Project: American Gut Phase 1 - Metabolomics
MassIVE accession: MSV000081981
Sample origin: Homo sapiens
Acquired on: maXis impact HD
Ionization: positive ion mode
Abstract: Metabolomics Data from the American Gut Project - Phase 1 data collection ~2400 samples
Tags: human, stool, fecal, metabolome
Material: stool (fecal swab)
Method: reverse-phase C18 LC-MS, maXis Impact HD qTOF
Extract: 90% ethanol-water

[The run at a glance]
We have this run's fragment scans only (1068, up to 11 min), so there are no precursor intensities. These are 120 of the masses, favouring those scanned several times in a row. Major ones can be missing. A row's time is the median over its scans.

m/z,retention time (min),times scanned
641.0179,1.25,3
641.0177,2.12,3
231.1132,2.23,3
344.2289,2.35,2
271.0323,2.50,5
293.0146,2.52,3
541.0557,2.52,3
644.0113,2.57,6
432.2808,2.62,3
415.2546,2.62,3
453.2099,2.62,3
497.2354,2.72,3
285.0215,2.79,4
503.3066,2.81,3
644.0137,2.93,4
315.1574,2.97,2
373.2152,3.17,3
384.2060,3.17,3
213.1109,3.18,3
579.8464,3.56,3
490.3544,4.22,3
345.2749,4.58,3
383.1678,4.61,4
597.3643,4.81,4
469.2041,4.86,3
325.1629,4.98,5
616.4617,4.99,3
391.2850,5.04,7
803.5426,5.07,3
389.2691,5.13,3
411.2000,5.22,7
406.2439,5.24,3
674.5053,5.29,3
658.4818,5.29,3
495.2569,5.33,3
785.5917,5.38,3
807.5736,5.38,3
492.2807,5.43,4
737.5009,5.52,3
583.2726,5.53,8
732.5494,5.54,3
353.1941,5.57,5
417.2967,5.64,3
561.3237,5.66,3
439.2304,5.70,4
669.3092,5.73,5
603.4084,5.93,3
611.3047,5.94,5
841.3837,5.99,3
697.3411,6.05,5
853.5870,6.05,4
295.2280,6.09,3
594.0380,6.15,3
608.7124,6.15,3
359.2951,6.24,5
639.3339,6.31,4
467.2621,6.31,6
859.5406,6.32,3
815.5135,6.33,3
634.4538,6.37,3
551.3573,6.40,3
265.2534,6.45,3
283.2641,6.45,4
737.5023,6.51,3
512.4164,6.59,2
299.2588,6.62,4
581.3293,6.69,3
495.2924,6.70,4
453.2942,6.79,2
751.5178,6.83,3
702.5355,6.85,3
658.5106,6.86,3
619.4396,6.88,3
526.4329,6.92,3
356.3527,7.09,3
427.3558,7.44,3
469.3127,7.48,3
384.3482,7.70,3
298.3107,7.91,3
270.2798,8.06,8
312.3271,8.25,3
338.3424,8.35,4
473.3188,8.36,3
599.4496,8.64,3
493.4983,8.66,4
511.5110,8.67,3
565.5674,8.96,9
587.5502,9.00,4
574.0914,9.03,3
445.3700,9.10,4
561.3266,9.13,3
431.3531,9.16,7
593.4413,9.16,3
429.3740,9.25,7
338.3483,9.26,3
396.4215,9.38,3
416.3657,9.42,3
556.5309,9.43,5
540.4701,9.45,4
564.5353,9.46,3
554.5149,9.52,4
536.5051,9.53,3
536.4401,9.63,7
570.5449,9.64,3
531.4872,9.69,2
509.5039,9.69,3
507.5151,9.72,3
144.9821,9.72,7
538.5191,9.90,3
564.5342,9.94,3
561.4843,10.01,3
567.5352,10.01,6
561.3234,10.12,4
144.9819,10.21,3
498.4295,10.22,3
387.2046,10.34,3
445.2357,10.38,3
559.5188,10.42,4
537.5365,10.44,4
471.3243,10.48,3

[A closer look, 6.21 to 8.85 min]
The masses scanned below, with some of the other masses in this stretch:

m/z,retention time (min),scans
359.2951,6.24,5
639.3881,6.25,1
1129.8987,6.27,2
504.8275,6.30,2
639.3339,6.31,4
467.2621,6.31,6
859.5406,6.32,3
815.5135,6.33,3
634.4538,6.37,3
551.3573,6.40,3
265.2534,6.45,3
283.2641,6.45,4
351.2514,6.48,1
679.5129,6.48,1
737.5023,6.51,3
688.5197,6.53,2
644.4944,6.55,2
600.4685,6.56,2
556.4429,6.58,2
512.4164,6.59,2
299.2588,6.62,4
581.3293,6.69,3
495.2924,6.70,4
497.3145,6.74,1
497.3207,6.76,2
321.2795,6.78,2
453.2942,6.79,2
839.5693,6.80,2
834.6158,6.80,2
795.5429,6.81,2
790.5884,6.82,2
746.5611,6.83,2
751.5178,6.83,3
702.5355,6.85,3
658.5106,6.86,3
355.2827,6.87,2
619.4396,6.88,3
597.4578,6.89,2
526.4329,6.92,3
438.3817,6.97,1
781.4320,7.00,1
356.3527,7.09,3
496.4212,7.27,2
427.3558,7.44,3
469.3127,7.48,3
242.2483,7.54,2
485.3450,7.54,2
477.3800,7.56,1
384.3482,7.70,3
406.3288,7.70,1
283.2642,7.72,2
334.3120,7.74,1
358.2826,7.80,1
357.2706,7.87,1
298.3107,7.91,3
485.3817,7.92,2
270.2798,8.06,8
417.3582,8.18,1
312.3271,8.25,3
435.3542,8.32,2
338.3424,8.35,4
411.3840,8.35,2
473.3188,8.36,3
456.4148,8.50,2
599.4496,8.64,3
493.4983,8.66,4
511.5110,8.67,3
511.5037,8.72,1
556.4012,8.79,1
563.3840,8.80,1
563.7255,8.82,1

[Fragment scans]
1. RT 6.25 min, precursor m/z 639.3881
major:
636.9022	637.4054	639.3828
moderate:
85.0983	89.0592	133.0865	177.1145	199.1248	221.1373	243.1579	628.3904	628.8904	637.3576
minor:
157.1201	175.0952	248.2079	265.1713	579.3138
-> Low-mass fragments fit 133.0865 C6H13O3+, 89.0592 C4H9O2+.

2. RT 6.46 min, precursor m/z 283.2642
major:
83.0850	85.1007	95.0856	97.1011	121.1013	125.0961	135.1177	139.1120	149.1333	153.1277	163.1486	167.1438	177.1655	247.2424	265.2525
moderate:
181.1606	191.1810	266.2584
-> Composition C18H35O2+; not identified further.
Peak assignments:
- 83.0850 C6H11+
- 85.1007 C6H13+
- 95.0856 C7H11+
- 97.1011 C7H13+
- 121.1013 C9H13+
- 125.0961 C8H13O+
- 139.1120 C9H15O+
- 153.1277 C10H17O+
- 167.1438 C11H19O+
- 247.2424 C18H31+ (loss of 2 H2O)
- 265.2525 C18H33O+ (loss of H2O)

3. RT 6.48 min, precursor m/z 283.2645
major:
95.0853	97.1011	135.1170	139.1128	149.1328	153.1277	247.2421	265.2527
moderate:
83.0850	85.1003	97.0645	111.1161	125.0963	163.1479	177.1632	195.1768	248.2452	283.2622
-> Composition C18H35O2+; not identified further.
Peak assignments:
- 83.0850 C6H11+
- 85.1003 C6H13+
- 95.0853 C7H11+
- 97.0645 C6H9O+
- 97.1011 C7H13+
- 111.1161 C8H15+
- 125.0963 C8H13O+
- 135.1170 C10H15+
- 149.1328 C11H17+
- 153.1277 C10H17O+
- 247.2421 C18H31+ (loss of 2 H2O)
- 265.2527 C18H33O+ (loss of H2O)
- 283.2622 C18H35O2+ (precursor)

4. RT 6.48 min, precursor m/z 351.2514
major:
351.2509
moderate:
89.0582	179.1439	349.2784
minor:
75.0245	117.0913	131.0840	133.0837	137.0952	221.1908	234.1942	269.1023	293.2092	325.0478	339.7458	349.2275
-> Tentative composition C21H35O4+. A better scan would help confirm this.

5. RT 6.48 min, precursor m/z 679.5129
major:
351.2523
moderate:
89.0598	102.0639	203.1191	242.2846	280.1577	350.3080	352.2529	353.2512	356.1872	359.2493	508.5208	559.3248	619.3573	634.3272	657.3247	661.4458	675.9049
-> Tentative composition C38H72NaO8+. This ion alone may not settle the call.
Peak assignments:
- 351.2523 C21H35O4+
- 353.2512 C17H37O7+

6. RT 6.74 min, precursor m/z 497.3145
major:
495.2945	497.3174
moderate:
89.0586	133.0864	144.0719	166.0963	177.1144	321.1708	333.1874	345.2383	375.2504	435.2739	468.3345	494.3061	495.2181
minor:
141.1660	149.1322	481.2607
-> Low-mass fragments fit 133.0864 C6H13O3+, 89.0586 C4H9O2+.

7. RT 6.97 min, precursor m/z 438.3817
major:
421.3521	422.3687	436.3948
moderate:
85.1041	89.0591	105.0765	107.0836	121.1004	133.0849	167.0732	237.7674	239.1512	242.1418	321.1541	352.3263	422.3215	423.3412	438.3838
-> Low-mass fragments fit 121.1004 C9H13+, 89.0591 C4H9O2+.

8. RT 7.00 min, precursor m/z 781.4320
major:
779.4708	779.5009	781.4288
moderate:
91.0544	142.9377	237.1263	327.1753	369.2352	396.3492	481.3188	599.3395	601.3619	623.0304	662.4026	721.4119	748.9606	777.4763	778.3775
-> Precursor loses C2H4O2 to 721.4119. Low-mass fragments fit 91.0544 C7H7+.

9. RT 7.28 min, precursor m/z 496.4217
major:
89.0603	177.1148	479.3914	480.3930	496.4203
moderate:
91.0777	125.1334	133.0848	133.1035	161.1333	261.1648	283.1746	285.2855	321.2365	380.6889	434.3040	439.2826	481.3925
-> Composition C26H58NO7+; not identified further. Likely class: Organooxygen compounds.
Peak assignments:
- 283.1746 C12H27O7+
- 479.3914 C26H55O7+ (loss of NH3)
- 496.4203 C26H58NO7+ (precursor)

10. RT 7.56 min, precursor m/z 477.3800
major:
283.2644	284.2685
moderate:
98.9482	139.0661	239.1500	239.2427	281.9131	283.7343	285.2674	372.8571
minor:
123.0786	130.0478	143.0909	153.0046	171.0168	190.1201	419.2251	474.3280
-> Tentative composition C26H53O7+. This ion alone may not settle the call.

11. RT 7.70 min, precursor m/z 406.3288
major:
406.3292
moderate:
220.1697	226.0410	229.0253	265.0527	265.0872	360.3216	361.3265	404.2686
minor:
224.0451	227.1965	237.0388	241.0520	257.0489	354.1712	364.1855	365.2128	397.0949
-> Composition C23H45NNaO3+; not identified further. This ion alone may not settle the call.

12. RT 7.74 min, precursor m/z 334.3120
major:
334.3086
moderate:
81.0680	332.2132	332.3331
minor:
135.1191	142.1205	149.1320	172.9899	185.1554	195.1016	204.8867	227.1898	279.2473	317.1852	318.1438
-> Tentative composition C22H40NO+. A better scan would help confirm this.

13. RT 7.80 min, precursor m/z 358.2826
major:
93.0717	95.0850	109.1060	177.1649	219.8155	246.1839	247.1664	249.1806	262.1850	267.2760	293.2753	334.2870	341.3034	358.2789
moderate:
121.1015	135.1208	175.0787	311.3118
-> Low-mass fragments fit 121.1015 C9H13+, 95.0850 C7H11+.

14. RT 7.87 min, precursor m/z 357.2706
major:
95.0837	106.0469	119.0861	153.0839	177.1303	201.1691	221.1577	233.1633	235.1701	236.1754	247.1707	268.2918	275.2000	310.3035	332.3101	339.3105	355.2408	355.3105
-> Low-mass fragments fit 119.0861 C9H11+.

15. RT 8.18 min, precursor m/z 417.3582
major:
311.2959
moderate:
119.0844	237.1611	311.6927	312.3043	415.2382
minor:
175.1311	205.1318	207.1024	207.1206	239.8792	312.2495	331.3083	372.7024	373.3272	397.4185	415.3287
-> Tentative composition C24H49O5+. A better scan would help confirm this.

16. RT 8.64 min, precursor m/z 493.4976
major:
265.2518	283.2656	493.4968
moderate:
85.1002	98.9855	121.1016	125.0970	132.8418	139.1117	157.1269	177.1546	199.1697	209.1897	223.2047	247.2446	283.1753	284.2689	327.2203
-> Tentative composition C33H65O2+.

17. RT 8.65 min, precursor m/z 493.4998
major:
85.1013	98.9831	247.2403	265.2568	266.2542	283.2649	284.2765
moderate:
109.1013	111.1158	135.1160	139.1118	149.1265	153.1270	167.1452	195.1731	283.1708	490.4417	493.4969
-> Low-mass fragments fit 139.1118 C9H15O+, 135.1160 C10H15+, 111.1158 C8H15+, 109.1013 C8H13+, 85.1013 C6H13+.

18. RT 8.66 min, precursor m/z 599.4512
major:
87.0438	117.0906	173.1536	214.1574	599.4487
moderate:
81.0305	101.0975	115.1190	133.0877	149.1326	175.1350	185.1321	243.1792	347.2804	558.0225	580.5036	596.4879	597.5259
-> Tentative composition C32H64NaO8+. This ion alone may not settle the call.

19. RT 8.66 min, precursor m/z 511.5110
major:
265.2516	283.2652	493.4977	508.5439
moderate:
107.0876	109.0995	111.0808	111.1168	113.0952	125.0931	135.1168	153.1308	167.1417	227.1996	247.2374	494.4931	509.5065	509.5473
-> Precursor loses H2O to 493.4977. Low-mass fragments fit 135.1168 C10H15+, 111.1168 C8H15+, 111.0808 C7H11O+.

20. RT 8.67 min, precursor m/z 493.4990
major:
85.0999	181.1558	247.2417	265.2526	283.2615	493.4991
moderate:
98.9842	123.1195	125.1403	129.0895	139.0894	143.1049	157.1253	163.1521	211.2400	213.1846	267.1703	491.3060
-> Tentative composition C33H65O2+.

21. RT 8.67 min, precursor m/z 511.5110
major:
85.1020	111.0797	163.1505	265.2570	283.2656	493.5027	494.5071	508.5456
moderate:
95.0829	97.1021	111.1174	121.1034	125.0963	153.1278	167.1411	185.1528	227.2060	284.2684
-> Low-mass fragments fit 153.1278 C10H17O+, 125.0963 C8H13O+, 111.1174 C8H15+, 85.1020 C6H13+.

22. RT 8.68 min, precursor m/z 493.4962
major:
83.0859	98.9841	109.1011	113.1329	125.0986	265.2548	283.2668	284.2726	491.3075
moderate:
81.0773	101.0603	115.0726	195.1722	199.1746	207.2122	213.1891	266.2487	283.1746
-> Low-mass fragments fit 113.1329 C8H17+, 109.1011 C8H13+, 101.0603 C5H9O2+, 83.0859 C6H11+.

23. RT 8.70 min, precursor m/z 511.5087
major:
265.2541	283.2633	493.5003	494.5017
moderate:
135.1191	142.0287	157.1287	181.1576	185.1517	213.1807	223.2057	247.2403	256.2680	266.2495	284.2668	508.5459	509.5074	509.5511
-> Tentative composition C33H67O3+.

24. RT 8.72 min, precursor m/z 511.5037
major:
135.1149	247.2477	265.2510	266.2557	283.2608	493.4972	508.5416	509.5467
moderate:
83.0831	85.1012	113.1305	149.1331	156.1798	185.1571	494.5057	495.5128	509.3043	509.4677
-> Low-mass fragments fit 149.1331 C11H17+, 85.1012 C6H13+.

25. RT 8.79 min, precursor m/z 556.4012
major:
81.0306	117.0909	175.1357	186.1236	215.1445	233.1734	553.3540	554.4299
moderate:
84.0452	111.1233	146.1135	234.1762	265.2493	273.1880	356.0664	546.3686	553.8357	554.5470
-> Low-mass fragments fit 84.0452 C4H6NO+.

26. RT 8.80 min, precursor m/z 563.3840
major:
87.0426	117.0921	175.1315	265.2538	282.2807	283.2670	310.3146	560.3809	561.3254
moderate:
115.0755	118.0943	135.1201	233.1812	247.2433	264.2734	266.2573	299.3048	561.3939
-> Low-mass fragments fit 115.0755 C6H11O2+.

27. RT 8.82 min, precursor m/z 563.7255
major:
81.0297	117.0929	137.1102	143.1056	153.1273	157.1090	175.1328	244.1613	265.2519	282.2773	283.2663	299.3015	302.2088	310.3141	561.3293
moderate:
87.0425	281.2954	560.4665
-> Low-mass fragments fit 153.1273 C10H17O+.

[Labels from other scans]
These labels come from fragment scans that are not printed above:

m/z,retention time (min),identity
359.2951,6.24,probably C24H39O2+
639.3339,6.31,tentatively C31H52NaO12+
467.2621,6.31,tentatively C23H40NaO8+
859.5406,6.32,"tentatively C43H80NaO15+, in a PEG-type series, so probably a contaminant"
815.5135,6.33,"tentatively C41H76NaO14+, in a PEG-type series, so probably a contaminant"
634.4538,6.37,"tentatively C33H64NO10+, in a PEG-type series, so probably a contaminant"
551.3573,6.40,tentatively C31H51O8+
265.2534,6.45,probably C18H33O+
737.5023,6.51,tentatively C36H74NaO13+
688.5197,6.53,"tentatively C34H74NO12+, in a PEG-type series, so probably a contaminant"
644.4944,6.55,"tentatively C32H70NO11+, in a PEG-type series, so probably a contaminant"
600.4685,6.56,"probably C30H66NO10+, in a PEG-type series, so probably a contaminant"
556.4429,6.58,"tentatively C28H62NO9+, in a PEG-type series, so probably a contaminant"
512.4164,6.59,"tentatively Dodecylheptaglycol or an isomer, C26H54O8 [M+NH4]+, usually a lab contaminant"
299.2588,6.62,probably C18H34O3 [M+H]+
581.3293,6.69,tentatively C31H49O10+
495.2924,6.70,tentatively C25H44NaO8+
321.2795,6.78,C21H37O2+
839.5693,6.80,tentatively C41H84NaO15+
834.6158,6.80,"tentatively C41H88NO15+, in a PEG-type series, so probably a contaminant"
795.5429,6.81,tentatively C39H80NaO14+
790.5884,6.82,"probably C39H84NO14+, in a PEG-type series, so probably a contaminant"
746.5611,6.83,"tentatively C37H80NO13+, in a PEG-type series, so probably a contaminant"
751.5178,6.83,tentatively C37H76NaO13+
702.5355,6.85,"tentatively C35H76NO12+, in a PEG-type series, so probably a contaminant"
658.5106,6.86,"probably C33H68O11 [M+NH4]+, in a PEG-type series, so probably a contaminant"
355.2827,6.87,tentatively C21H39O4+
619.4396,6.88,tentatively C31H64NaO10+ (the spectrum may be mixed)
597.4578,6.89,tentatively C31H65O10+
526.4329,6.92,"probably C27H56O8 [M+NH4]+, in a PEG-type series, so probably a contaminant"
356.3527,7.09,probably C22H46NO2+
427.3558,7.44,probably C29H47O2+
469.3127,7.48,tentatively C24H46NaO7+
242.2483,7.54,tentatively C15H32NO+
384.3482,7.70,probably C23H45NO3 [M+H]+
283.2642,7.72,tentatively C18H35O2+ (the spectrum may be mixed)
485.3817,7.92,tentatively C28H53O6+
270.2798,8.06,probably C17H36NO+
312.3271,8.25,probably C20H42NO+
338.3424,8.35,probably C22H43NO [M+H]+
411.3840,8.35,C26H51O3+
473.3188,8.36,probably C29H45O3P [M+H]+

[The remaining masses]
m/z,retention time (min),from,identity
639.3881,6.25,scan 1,unassigned
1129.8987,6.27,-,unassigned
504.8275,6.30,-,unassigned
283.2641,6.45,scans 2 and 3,C18H35O2+
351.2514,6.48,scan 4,tentatively C21H35O4+
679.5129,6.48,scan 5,tentatively C38H72NaO8+
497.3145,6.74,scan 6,unassigned
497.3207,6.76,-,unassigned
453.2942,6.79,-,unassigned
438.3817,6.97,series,"probably an ethoxylated polymer, one of a series with steps of C2H4O"
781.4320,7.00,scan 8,unassigned
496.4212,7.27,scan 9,C26H58NO7+
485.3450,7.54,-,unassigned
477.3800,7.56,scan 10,tentatively C26H53O7+
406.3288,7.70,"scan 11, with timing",probably [M+Na]+ of the molecule that gives 384.3482 (C23H45NO3)
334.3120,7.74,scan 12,tentatively C22H40NO+
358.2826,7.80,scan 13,unassigned
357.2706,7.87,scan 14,unassigned
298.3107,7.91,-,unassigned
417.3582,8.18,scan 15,tentatively C24H49O5+
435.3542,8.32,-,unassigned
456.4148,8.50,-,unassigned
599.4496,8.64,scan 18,tentatively C32H64NaO8+
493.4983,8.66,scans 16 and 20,tentatively C33H65O2+
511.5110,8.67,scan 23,tentatively C33H67O3+
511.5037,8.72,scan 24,unassigned
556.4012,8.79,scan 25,unassigned
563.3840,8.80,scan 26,unassigned
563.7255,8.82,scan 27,unassigned

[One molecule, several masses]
- At 7.70 min, 2 masses probably come from one molecule, C23H45NO3: 384.3482 [M+H]+ and 406.3288 [M+Na]+.